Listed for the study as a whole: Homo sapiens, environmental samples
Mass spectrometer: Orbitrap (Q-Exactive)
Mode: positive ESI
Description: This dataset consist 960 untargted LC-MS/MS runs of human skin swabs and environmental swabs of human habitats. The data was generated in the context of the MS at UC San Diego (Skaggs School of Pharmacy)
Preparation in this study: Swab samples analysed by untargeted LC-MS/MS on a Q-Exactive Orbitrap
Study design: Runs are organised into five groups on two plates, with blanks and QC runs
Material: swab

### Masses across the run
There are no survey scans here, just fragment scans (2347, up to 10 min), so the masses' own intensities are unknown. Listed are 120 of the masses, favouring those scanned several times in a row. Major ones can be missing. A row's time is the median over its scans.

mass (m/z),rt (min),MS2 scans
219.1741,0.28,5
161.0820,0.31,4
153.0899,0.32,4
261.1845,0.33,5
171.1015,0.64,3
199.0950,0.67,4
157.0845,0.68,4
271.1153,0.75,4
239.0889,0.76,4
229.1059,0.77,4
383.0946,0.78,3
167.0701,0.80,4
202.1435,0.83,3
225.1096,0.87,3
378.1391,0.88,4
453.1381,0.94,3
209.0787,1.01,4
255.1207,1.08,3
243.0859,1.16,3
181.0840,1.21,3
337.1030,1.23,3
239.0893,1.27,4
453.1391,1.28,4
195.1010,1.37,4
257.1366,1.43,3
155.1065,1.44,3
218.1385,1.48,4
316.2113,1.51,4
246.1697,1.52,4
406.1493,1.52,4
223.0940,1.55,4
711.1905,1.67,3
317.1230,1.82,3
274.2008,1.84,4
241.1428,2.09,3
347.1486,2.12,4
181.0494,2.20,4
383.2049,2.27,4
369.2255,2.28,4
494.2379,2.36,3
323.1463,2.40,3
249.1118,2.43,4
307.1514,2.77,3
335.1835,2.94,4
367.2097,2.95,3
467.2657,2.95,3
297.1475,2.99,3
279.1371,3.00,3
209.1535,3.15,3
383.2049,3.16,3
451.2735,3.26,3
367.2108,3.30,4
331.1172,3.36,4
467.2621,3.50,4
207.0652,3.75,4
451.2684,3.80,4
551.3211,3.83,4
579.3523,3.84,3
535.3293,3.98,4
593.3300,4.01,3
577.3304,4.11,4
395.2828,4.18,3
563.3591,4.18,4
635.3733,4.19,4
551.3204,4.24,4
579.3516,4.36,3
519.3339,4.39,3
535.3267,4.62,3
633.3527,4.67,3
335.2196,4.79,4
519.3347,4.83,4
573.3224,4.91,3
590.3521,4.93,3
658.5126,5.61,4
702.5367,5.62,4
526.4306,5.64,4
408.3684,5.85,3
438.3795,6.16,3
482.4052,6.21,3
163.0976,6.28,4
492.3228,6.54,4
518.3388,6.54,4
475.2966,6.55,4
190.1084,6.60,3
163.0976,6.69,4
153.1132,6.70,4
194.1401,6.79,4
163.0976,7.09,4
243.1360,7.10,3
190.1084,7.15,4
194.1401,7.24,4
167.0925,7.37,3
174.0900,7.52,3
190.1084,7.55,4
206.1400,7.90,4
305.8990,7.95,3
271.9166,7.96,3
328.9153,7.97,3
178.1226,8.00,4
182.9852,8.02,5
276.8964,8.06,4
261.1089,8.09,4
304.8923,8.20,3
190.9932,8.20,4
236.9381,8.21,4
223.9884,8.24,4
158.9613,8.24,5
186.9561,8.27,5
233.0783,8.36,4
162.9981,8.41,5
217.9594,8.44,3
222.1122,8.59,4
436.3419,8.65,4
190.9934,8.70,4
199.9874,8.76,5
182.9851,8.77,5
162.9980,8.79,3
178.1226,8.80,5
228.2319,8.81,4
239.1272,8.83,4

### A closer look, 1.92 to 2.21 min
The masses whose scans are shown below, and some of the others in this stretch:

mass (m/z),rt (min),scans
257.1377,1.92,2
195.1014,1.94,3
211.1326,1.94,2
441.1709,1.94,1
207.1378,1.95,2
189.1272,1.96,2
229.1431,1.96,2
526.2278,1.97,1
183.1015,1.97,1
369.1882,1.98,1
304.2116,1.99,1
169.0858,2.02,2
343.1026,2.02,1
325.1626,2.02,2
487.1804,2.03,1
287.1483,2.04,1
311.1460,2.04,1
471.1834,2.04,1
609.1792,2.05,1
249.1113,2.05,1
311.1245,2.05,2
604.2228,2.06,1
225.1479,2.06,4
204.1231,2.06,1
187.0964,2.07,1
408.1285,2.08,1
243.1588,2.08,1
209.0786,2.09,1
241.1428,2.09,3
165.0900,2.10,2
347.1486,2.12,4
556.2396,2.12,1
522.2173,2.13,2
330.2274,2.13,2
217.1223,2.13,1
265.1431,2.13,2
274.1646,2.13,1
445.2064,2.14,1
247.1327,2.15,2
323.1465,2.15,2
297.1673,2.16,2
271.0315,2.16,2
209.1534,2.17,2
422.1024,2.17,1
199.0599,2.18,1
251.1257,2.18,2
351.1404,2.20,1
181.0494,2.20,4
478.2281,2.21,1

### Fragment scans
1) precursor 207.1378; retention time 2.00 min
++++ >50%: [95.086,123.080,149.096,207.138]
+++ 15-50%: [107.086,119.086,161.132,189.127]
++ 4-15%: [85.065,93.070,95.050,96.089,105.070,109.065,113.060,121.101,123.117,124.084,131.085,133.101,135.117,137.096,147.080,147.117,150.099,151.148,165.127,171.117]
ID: The ion is C13H19O2+. Estimated probability 1.00.

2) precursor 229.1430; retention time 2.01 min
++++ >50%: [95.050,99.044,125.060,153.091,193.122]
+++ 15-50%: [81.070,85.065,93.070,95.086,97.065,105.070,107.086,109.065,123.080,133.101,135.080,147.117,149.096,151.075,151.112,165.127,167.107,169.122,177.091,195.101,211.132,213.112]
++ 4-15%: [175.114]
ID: Fragment formulas: 99.044 C5H7O2+, 95.050 C6H7O+. Likely formula C12H20O4 ([M+H]+, ion C12H21O4+). Estimated probability 0.93.

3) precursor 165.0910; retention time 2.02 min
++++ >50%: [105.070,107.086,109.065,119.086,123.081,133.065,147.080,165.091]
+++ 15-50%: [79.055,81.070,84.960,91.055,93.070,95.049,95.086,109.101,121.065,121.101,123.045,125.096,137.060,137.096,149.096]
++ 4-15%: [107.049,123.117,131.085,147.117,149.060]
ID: Assigned product ions: 119.086 C9H11+, 109.065 C7H9O+, 107.086 C8H11+. The ion is C10H13O2+. Estimated probability 1.00.

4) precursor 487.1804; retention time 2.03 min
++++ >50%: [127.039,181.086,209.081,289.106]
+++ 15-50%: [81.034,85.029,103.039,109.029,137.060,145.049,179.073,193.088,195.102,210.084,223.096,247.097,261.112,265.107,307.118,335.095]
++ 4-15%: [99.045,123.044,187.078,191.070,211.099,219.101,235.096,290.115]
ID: The ion is C22H31O12+. Estimated probability 0.98.

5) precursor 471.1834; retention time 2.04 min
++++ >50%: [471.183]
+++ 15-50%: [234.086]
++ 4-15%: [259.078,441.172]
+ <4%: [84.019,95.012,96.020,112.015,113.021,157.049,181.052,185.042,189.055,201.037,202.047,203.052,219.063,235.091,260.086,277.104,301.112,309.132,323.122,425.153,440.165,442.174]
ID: Peaks explained: 441.172 C19H30NaO10+, 277.104 C13H18NaO5+, 259.078 C9H16NaO7+, 185.042 C6H10NaO5+. Likely formula C20H32O11 ([M+Na]+, ion C20H32NaO11+). Estimated probability 1.00. Class: Benzene and substituted derivatives.
Structure candidates for C20H32O11 [M+Na]+, most likely first: COc1cc(CCCO)cc(OC)c1OC(CO)COC1OC(CO)C(O)C(O)C1O (in silico) 0.19; COc1cc(OC(CO)COC2OC(CO)C(O)C(O)C2O)c(OC)cc1CCCO 0.13; other 0.68

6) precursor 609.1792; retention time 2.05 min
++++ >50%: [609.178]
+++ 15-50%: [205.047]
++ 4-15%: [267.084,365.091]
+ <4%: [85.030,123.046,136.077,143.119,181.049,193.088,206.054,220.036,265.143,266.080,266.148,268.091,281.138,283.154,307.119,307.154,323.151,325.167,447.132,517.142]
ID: Fragments: 267.084 C11H16NaO6+, 205.047 C9H10NaO4+. Likely formula C26H34O15 ([M+Na]+, ion C26H34NaO15+). Estimated probability 0.99. Class: Tannins.
Structure candidates for C26H34O15 [M+Na]+, most likely first: COc1cc(C(=O)OCC2OC(OC(CO)C(O)c3cc(OC)c(O)c(OC)c3)C(O)C(O)C2O)cc(OC)c1O 0.31; COc1cc(C(=O)OCC2OC(Oc3c(OC)cc(C(O)C(O)CO)cc3OC)C(O)C(O)C2O)cc(OC)c1O (in silico) 0.11; other 0.58

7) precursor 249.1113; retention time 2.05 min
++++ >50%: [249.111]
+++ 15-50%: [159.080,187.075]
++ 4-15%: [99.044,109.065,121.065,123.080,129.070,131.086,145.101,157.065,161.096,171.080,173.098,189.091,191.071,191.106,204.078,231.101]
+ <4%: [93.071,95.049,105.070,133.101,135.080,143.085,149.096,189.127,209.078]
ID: The ion is C14H17O4+. Estimated probability 1.00.

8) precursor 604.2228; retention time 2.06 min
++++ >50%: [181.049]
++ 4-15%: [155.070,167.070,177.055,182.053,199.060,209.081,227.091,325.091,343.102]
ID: Elutes with scan 6, and together they fit one molecule, C26H34O15, as [M+Na]+ there and [M+NH4]+ here. That would make the ion C26H38NO15+.
Structure candidates for C26H34O15 [M+NH4]+, most likely first: COc1cc(C(=O)OCC2OC(OC(CO)C(O)c3cc(OC)c(O)c(OC)c3)C(O)C(O)C2O)cc(OC)c1O 0.45; COc1cc(C(=O)OCC2OC(Oc3c(OC)cc(C(O)C(O)CO)cc3OC)C(O)C(O)C2O)cc(OC)c1O (in silico) 0.10; other 0.45

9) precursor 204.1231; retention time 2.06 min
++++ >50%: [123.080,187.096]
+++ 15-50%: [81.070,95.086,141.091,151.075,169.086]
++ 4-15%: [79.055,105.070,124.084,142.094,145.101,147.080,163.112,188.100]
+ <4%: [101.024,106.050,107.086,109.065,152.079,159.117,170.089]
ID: The ion is C9H18NO4+. Estimated probability 1.00.

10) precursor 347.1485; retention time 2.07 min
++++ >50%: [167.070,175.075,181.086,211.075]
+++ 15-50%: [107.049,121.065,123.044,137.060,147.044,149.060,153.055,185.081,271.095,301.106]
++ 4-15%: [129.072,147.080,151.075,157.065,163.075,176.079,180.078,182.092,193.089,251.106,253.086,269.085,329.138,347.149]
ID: The ion is C19H23O6+. Estimated probability 1.00.

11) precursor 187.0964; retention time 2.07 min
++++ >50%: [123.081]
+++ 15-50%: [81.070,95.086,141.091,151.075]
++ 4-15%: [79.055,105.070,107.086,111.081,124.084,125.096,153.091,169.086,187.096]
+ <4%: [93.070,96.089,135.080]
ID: Fragment formulas: 95.086 C7H11+, 81.070 C6H9+. The ion is C9H15O4+. Estimated probability 1.00.

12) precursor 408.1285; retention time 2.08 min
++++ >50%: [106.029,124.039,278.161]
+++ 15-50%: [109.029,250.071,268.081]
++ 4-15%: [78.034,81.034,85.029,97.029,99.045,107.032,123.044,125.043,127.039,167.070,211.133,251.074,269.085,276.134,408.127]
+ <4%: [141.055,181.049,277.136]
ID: Likely formula C19H21NO9 ([M+H]+, ion C19H22NO9+). Estimated probability 0.96. Class: Organooxygen compounds.
Structure candidates for C19H21NO9 [M+H]+, most likely first: COc1cc(O)ccc1OC1OC(COC(=O)c2cccnc2)C(O)C(O)C1O (in silico) 0.07; COc1cc(OC2OC(COC(=O)c3cccnc3)C(O)C(O)C2O)ccc1O (in silico) 0.03; other 0.90

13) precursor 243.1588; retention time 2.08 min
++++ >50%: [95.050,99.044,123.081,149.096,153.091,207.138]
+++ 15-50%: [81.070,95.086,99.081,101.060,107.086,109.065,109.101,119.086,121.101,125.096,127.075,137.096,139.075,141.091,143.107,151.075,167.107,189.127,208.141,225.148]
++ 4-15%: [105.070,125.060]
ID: Likely formula C13H22O4 ([M+H]+, ion C13H23O4+). Estimated probability 0.94.

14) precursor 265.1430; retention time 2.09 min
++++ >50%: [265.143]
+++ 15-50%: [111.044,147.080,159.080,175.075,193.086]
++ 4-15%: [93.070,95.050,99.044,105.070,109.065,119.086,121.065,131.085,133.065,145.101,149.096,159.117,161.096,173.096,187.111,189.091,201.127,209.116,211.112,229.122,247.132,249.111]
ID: Assigned ions: 193.086 C11H13O3+, 175.075 C11H11O2+, 159.117 C12H15+, 159.080 C11H11O+, 147.080 C10H11O+, 111.044 C6H7O2+. The ion is C15H21O4+. Estimated probability 1.00.

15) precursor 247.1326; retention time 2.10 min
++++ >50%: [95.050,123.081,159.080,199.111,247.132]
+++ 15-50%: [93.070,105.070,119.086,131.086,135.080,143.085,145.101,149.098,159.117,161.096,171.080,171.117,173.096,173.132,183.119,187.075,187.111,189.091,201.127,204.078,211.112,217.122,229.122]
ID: Fragment formulas: 199.111 C14H15O+, 159.080 C11H11O+, 95.050 C6H7O+. The ion is C15H19O3+. Estimated probability 1.00.

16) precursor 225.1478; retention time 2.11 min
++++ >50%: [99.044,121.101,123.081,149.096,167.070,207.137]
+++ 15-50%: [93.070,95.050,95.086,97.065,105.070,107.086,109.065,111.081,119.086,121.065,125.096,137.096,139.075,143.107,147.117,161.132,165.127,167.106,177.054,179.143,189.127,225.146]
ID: The ion is C13H21O3+. Estimated probability 1.00.

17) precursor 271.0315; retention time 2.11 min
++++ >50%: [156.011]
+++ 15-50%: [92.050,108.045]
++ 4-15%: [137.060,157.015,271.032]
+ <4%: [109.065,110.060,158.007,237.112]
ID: Assigned product ions: 156.011 C6H6NO2S+, 108.045 C6H6NO+, 92.050 C6H6N+. Level 3: C9H10N4O2S2 | [M+H]+ | sulfamethizole or isomer | Cc1nnc(NS(=O)(=O)c2ccc(N)cc2)s1. Belongs to Benzenoids > Benzene and substituted derivatives.

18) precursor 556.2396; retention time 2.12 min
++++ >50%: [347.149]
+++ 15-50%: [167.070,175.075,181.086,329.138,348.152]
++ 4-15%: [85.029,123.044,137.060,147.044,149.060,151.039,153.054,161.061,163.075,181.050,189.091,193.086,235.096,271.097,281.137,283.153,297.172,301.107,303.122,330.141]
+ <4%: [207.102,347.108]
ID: Likely formula C26H34O12 ([M+NH4]+, ion C26H38NO12+). Estimated probability 0.99.

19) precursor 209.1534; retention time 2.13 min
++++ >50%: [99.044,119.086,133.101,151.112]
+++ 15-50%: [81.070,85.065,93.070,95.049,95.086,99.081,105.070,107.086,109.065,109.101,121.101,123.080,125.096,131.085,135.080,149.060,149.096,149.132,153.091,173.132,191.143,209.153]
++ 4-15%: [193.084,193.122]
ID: The ion is C13H21O2+. Estimated probability 1.00.

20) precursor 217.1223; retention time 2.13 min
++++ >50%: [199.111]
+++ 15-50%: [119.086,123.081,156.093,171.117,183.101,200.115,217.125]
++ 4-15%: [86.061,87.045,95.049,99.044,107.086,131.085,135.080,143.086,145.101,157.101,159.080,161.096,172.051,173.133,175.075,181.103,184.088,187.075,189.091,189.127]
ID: Peaks explained: 199.111 C14H15O+, 171.117 C13H15+, 119.086 C9H11+. The ion is C14H17O2+. Estimated probability 0.99.

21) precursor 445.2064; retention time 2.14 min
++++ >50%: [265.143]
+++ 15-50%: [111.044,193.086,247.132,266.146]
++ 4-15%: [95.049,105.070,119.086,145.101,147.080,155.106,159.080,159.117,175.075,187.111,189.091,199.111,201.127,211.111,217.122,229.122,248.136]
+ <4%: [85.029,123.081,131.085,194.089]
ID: C21H32O10, [M+H]+, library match (level 2). SMILES CC(C=CC1(O)C2(C)COC1(C)CC(OC1OC(CO)C(O)C(O)C1O)C2)=CC(=O)O Isomers are not excluded. Compound class: Lipids and lipid-like molecules / Prenol lipids.

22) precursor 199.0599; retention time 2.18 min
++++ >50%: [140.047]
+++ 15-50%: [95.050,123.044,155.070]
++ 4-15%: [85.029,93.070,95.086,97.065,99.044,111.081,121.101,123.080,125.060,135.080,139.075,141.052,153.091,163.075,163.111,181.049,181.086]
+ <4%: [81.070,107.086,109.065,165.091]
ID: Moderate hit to Syringic acid, COc1cc(C(=O)O)cc(OC)c1O; C9H10O5 as [M+H]+. The formula is firmer than the structure.

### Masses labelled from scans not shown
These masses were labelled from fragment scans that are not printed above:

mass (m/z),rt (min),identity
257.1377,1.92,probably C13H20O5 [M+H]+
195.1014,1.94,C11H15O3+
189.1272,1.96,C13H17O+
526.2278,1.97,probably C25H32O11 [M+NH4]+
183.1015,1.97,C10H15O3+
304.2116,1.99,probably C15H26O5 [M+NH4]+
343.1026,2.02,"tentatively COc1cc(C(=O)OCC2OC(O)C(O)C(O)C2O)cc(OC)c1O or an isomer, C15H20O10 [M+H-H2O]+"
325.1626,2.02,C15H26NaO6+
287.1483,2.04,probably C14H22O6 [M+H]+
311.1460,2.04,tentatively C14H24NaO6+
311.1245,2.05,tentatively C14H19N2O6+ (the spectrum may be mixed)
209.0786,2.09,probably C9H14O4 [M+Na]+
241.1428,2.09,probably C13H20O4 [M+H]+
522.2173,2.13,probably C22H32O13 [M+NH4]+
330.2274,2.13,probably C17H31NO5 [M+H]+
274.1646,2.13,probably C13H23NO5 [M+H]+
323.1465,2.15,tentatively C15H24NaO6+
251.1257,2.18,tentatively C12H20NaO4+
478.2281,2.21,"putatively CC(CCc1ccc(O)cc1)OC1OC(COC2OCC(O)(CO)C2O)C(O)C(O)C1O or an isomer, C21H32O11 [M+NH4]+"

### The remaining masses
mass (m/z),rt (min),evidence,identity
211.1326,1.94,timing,probably [M+H-H2O]+ of the molecule that gives 229.1431 (C12H20O4)
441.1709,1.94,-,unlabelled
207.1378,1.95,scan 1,C13H19O2+
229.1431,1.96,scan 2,probably C12H20O4 [M+H]+
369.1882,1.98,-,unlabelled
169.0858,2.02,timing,probably [M+H-H2O]+ of the molecule that gives 209.0786 (C9H14O4)
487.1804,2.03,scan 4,C22H31O12+
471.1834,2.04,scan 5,probably C20H32O11 [M+Na]+
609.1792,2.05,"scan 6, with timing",probably [M+Na]+ of the molecule that gives 604.2228 (C26H34O15)
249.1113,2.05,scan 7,C14H17O4+
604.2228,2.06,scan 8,probably C26H34O15 [M+NH4]+
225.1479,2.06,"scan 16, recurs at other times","C13H21O3+ (perhaps background, or a peak's tail)"
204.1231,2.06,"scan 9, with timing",probably [M+NH4]+ of the molecule that gives 209.0786 (C9H14O4)
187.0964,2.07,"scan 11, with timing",probably [M+H]+ of the molecule that gives 209.0786 (C9H14O4)
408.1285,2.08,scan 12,probably C19H21NO9 [M+H]+
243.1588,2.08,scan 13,probably C13H22O4 [M+H]+
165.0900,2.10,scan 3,C10H13O2+
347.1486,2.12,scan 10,C19H23O6+
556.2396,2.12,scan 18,probably C26H34O12 [M+NH4]+
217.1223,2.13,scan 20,C14H17O2+
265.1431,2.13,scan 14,C15H21O4+
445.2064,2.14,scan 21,"putatively CC(C=CC1(O)C2(C)COC1(C)CC(OC1OC(CO)C(O)C(O)C1O)C2)=CC(=O)O or an isomer, C21H32O10 [M+H]+"
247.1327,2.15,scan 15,C15H19O3+
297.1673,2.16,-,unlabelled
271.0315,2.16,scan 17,"tentatively sulfamethizole or an isomer, C9H10N4O2S2 [M+H]+, often an added standard"
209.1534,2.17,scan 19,C13H21O2+
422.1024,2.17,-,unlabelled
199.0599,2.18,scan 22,"tentatively Syringic acid or an isomer, C9H10O5 [M+H]+"
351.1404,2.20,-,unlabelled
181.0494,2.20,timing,probably [M+H-H2O]+ of the molecule that gives 199.0599 (tentatively Syringic acid or an isomer)

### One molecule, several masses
- At 1.96 min, 2 masses probably come from one molecule, C12H20O4: 229.1431 [M+H]+ and 211.1326 [M+H-H2O]+.
- At 2.06 min, 2 masses probably come from one molecule, C26H34O15: 604.2228 [M+NH4]+ and 609.1792 [M+Na]+.
- At 2.09 min, 4 masses probably come from one molecule, C9H14O4: 209.0786 [M+Na]+, 187.0964 [M+H]+, 204.1231 [M+NH4]+ and 169.0858 [M+H-H2O]+.
- At 2.18 min, 2 masses probably come from one molecule, tentatively Syringic acid or an isomer (C9H10O5): 199.0599 [M+H]+ and 181.0494 [M+H-H2O]+.